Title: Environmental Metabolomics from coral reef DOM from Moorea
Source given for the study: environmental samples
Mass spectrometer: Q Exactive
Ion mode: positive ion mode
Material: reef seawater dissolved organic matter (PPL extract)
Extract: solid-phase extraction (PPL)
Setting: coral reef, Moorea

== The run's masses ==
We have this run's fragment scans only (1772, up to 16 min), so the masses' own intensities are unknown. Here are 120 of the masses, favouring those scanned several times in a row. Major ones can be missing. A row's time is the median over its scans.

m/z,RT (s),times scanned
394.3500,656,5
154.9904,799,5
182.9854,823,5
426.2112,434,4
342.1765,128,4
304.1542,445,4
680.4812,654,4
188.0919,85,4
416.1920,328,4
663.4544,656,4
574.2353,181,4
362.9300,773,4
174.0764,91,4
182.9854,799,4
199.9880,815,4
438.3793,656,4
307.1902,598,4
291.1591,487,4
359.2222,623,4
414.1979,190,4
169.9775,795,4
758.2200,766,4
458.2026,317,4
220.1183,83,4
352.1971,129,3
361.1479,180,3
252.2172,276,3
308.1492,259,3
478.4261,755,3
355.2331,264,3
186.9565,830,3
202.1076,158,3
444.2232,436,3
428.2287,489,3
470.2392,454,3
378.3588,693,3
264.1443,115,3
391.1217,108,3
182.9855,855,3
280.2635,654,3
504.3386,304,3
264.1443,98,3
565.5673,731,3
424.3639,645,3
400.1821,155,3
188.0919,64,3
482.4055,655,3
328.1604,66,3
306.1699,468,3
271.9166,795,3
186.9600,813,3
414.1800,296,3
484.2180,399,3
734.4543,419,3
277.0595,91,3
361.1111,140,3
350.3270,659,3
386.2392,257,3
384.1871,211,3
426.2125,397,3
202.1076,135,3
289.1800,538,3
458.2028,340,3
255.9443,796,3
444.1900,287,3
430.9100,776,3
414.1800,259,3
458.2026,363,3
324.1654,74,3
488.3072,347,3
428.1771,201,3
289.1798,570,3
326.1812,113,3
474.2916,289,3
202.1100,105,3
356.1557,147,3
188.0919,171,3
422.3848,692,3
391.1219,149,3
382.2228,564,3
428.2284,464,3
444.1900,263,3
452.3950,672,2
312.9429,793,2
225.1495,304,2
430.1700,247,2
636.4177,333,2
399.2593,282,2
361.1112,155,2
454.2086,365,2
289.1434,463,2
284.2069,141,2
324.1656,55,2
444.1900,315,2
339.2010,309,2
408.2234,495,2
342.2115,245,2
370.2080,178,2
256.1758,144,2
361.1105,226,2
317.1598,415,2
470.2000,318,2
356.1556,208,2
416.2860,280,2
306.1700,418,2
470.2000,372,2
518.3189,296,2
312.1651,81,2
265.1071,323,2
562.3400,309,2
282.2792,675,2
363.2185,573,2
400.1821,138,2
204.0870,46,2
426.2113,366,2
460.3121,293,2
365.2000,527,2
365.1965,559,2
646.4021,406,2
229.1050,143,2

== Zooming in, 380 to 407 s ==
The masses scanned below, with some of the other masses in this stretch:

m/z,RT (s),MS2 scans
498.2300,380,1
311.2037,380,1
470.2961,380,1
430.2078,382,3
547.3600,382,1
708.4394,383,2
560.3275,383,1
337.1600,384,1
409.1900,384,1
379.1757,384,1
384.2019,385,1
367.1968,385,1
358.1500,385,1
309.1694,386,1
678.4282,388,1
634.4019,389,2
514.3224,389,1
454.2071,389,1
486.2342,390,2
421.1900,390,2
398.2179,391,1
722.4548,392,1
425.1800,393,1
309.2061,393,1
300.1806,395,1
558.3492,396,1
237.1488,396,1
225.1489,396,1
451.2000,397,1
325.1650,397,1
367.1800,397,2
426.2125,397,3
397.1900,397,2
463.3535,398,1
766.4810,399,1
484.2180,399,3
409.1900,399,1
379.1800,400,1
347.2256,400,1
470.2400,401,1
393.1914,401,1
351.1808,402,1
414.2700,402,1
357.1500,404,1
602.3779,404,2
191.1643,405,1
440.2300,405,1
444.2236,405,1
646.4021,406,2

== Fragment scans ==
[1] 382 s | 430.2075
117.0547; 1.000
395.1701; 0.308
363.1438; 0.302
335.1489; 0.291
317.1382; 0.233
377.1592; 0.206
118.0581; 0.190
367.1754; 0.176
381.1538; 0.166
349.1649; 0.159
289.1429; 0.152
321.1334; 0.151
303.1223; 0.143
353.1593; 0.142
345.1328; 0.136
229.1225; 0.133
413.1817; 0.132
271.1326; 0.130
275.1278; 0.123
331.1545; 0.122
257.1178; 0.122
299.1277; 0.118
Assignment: Likely formula C20H28O9 ([M+NH4]+, ion C20H32NO9+).

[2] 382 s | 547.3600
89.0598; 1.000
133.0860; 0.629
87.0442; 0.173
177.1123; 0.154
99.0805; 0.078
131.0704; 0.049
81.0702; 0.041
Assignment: Fragments with one fitting formula: 133.0860 C6H13O3+, 99.0805 C6H11O+, 89.0598 C4H9O2+, 87.0442 C4H7O2+. Formula: undetermined. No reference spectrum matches.

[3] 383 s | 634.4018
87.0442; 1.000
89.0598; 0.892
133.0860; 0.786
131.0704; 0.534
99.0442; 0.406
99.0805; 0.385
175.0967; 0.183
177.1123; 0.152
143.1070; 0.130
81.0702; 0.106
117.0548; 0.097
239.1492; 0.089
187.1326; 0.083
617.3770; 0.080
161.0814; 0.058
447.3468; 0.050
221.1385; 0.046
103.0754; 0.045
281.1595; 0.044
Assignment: Likely formula C28H56O14 ([M+NH4]+, ion C28H60NO14+).

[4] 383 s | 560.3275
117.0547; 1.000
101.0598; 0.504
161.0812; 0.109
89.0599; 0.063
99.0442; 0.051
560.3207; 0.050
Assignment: Likely formula C24H46O13 ([M+NH4]+, ion C24H50NO13+). Class: Carboxylic acids and derivatives.
Ranked candidates for C24H46O13 [M+NH4]+:
  CCOC(=O)CCOCCOCCOCCOCCOCCOCCOCCOCCOCC(=O)OC: 10%
  COC(=O)CCCOCCOCCOCCOCCOCCOCCOCCOCCOCC(=O)OC (in silico): 4%
  COC(=O)COCCOCCOCCOCCOCCOCCOCCOCCOCCOCC(C)=O (in silico): 3%
  none of these: 83%

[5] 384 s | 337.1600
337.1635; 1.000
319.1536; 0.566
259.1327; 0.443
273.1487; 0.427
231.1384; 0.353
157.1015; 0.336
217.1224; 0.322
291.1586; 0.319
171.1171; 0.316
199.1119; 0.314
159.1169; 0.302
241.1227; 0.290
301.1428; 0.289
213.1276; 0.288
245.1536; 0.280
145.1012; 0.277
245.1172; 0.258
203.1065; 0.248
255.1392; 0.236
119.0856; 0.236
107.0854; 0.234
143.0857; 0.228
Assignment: Reads as calcium adduct ion (CaC13H31NO4S+).

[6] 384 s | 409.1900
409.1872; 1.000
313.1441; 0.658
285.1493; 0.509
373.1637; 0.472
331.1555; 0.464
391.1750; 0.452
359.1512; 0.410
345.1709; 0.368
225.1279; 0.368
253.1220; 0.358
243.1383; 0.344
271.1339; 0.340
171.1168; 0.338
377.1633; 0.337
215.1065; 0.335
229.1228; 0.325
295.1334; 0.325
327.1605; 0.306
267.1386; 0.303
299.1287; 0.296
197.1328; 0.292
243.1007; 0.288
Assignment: Reads as calcium adduct ion (CaC17H36NO5Cl+).

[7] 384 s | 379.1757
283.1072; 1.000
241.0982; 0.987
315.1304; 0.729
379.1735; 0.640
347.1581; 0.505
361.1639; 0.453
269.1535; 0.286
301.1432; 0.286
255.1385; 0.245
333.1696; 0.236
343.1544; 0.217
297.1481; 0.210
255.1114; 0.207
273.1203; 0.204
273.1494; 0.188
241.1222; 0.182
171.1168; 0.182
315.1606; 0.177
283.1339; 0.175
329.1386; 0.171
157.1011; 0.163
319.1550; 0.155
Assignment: Losses from the precursor: 2 H2O to 343.1544, CH2O2 to 333.1696, C2H4O2 to 319.1550, CH2O2 + H2O to 315.1606. Likely formula C20H26O7 ([M+H]+, ion C20H27O7+).

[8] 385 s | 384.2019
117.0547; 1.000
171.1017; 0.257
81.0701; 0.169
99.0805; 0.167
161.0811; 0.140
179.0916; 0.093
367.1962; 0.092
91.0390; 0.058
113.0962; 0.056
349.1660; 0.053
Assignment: Likely formula C19H26O7 ([M+NH4]+, ion C19H30NO7+).

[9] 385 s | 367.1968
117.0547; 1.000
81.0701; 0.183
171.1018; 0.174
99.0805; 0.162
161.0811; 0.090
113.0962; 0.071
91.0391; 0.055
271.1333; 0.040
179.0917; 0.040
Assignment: Likely formula C16H30O9 ([M+H]+, ion C16H31O9+).

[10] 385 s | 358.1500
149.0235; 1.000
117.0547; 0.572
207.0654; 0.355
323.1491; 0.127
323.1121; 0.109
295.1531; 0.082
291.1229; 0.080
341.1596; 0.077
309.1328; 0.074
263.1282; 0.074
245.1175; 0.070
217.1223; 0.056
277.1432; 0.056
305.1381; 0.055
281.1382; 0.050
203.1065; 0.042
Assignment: Likely formula C16H20O8 ([M+NH4]+, ion C16H24NO8+). Class: Benzene and substituted derivatives.

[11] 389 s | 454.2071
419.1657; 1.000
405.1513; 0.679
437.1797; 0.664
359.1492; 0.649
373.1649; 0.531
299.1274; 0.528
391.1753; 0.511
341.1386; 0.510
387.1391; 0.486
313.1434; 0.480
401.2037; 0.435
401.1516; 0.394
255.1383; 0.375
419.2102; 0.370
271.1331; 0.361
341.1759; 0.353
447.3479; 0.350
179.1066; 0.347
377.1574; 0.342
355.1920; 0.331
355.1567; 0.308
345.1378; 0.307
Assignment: Losses from the precursor: NH3 to 437.1797. The ion is C22H32NO9+.

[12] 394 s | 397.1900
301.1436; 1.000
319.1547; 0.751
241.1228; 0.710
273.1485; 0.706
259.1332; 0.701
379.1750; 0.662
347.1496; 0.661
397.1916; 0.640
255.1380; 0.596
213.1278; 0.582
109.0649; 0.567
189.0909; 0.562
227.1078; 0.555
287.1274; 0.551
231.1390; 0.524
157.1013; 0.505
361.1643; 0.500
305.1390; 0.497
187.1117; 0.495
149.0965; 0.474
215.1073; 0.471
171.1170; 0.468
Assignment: Reads as calcium adduct ion (CaC16H36NO5Cl+).

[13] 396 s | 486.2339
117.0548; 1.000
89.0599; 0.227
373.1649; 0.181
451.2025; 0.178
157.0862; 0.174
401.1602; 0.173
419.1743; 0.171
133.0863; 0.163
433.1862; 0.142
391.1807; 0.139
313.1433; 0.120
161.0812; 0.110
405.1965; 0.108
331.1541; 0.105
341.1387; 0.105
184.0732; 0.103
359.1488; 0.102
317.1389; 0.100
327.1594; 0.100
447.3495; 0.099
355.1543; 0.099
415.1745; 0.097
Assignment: Likely formula C23H32O10 ([M+NH4]+, ion C23H36NO10+).

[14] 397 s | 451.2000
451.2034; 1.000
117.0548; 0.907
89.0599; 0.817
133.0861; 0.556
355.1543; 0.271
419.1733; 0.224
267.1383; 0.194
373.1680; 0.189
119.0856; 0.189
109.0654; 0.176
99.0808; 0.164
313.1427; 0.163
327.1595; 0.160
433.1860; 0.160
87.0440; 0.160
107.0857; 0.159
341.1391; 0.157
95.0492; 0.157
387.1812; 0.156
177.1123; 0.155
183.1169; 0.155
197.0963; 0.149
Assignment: Losses from the precursor: CH4O to 419.1733. Fragments with one fitting formula: 133.0861 C6H13O3+, 119.0856 C9H11+, 117.0548 C5H9O3+, 109.0654 C7H9O+, 89.0599 C4H9O2+. Formula candidates: C23H32ClN2O5+ 0.14. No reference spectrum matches.

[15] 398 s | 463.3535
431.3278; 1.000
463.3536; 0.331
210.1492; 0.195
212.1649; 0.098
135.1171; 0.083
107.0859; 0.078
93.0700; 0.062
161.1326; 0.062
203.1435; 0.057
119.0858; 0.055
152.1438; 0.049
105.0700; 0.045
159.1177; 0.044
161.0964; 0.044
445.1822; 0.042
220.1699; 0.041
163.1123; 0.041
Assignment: Losses from the precursor: CH4O to 431.3278. Likely formula C27H46N2O4 ([M+H]+, ion C27H47N2O4+).

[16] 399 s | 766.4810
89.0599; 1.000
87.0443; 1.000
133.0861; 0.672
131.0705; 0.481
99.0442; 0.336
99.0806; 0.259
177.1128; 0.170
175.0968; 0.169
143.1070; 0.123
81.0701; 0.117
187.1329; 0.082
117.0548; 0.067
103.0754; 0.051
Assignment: Likely formula C34H68O17 ([M+NH4]+, ion C34H72NO17+).

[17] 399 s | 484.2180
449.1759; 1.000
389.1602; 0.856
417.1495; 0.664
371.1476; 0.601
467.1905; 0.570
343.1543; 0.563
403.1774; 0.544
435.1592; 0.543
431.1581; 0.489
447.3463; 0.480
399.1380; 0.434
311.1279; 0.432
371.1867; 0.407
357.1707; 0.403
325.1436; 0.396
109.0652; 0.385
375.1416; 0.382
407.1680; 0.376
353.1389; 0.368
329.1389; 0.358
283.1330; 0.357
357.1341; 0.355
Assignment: Losses from the precursor: NH3 to 467.1905. Likely formula C23H30O10 ([M+NH4]+, ion C23H34NO10+).

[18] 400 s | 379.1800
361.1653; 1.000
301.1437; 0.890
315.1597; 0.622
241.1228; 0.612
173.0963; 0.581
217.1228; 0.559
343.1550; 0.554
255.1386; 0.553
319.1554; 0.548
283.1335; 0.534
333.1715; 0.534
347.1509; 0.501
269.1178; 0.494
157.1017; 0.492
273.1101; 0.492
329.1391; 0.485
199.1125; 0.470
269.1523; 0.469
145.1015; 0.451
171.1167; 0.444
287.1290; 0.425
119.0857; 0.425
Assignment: Reads as calcium adduct ion (CaC16H34NO4Cl+).

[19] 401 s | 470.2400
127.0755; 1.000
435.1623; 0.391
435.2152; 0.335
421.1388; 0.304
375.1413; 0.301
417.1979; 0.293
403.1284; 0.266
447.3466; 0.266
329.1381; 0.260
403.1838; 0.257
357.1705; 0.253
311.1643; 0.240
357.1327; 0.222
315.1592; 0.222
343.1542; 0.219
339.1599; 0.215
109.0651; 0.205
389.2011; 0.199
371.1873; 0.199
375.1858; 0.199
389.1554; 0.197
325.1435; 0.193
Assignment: The ion is C23H36NO9+.

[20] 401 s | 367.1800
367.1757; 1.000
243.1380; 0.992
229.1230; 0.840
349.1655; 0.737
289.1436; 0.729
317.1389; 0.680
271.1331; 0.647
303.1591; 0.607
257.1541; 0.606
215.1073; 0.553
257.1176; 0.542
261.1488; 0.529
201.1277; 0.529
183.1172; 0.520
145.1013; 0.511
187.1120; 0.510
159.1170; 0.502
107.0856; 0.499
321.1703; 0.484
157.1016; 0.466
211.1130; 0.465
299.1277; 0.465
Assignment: Reads as calcium adduct ion (CaC18H31O5+).

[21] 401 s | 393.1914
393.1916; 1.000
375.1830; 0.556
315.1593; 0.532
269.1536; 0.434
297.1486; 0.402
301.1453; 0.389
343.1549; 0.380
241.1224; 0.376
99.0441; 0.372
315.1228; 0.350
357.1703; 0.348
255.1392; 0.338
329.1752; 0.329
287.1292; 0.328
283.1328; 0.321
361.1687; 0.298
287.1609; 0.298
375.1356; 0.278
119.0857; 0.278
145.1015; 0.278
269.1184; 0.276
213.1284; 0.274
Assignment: Losses from the precursor: 2 H2O to 357.1703, CH2O2 + H2O to 329.1752, C6H12O6 to 213.1284. Likely formula C21H28O7 ([M+H]+, ion C21H29O7+).

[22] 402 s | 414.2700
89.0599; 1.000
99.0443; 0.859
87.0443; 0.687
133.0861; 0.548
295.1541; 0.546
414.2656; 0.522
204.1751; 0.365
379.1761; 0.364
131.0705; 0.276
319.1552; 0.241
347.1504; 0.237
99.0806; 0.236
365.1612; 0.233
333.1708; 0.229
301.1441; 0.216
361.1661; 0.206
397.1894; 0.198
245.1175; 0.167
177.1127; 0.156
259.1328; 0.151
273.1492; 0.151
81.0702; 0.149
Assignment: Fragments with one fitting formula: 133.0861 C6H13O3+, 131.0705 C6H11O3+, 99.0443 C5H7O2+, 89.0599 C4H9O2+, 87.0443 C4H7O2+. Formula candidates: C18H40NO9+ 0.27. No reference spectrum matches.

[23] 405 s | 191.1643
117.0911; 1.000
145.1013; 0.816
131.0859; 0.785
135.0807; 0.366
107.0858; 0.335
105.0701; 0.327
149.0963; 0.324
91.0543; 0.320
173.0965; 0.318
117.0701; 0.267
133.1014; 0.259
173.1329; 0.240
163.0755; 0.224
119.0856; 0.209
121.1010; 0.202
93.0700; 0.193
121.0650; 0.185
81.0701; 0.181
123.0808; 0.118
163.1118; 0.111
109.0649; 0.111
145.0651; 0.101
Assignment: Likely formula C10H22O3 ([M+H]+, ion C10H23O3+).

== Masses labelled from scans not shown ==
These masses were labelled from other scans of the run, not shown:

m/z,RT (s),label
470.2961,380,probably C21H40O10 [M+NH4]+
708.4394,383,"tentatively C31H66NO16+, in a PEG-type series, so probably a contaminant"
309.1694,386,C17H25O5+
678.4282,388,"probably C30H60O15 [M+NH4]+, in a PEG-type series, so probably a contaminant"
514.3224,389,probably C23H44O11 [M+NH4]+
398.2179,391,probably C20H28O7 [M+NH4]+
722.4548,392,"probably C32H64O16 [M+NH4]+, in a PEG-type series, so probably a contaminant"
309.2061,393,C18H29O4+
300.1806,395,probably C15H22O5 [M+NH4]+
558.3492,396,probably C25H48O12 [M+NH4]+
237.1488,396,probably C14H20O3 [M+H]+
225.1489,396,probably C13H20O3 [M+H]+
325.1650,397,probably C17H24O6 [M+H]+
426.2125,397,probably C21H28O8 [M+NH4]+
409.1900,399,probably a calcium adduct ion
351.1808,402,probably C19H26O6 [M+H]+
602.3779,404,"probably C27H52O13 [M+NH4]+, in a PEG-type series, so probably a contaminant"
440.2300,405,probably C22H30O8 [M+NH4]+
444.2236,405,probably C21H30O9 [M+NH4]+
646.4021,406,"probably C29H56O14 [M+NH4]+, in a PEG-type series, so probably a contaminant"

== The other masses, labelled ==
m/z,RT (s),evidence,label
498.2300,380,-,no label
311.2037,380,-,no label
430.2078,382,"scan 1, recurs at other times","probably C20H28O9 [M+NH4]+ (perhaps background, or a peak's tail)"
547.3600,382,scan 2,no label
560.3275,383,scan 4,probably C24H46O13 [M+NH4]+
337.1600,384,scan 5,probably a calcium adduct ion
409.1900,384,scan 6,probably a calcium adduct ion
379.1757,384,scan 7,probably C20H26O7 [M+H]+
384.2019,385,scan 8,probably C19H26O7 [M+NH4]+
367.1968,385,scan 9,probably C16H30O9 [M+H]+
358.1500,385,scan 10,probably C16H20O8 [M+NH4]+
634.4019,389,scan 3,"probably C28H56O14 [M+NH4]+, in a PEG-type series, so probably a contaminant"
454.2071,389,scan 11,C22H32NO9+
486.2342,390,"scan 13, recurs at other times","probably C23H32O10 [M+NH4]+ (perhaps background, or a peak's tail)"
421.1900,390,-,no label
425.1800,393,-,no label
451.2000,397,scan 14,no label
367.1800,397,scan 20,probably a calcium adduct ion
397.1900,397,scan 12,probably a calcium adduct ion
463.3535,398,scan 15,probably C27H46N2O4 [M+H]+
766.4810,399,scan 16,"probably C34H68O17 [M+NH4]+, in a PEG-type series, so probably a contaminant"
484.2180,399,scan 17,probably C23H30O10 [M+NH4]+
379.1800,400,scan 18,probably a calcium adduct ion
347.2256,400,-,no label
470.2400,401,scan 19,probably C23H36NO9+
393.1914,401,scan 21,probably C21H28O7 [M+H]+
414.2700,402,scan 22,no label
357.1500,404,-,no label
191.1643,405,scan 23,probably C10H22O3 [M+H]+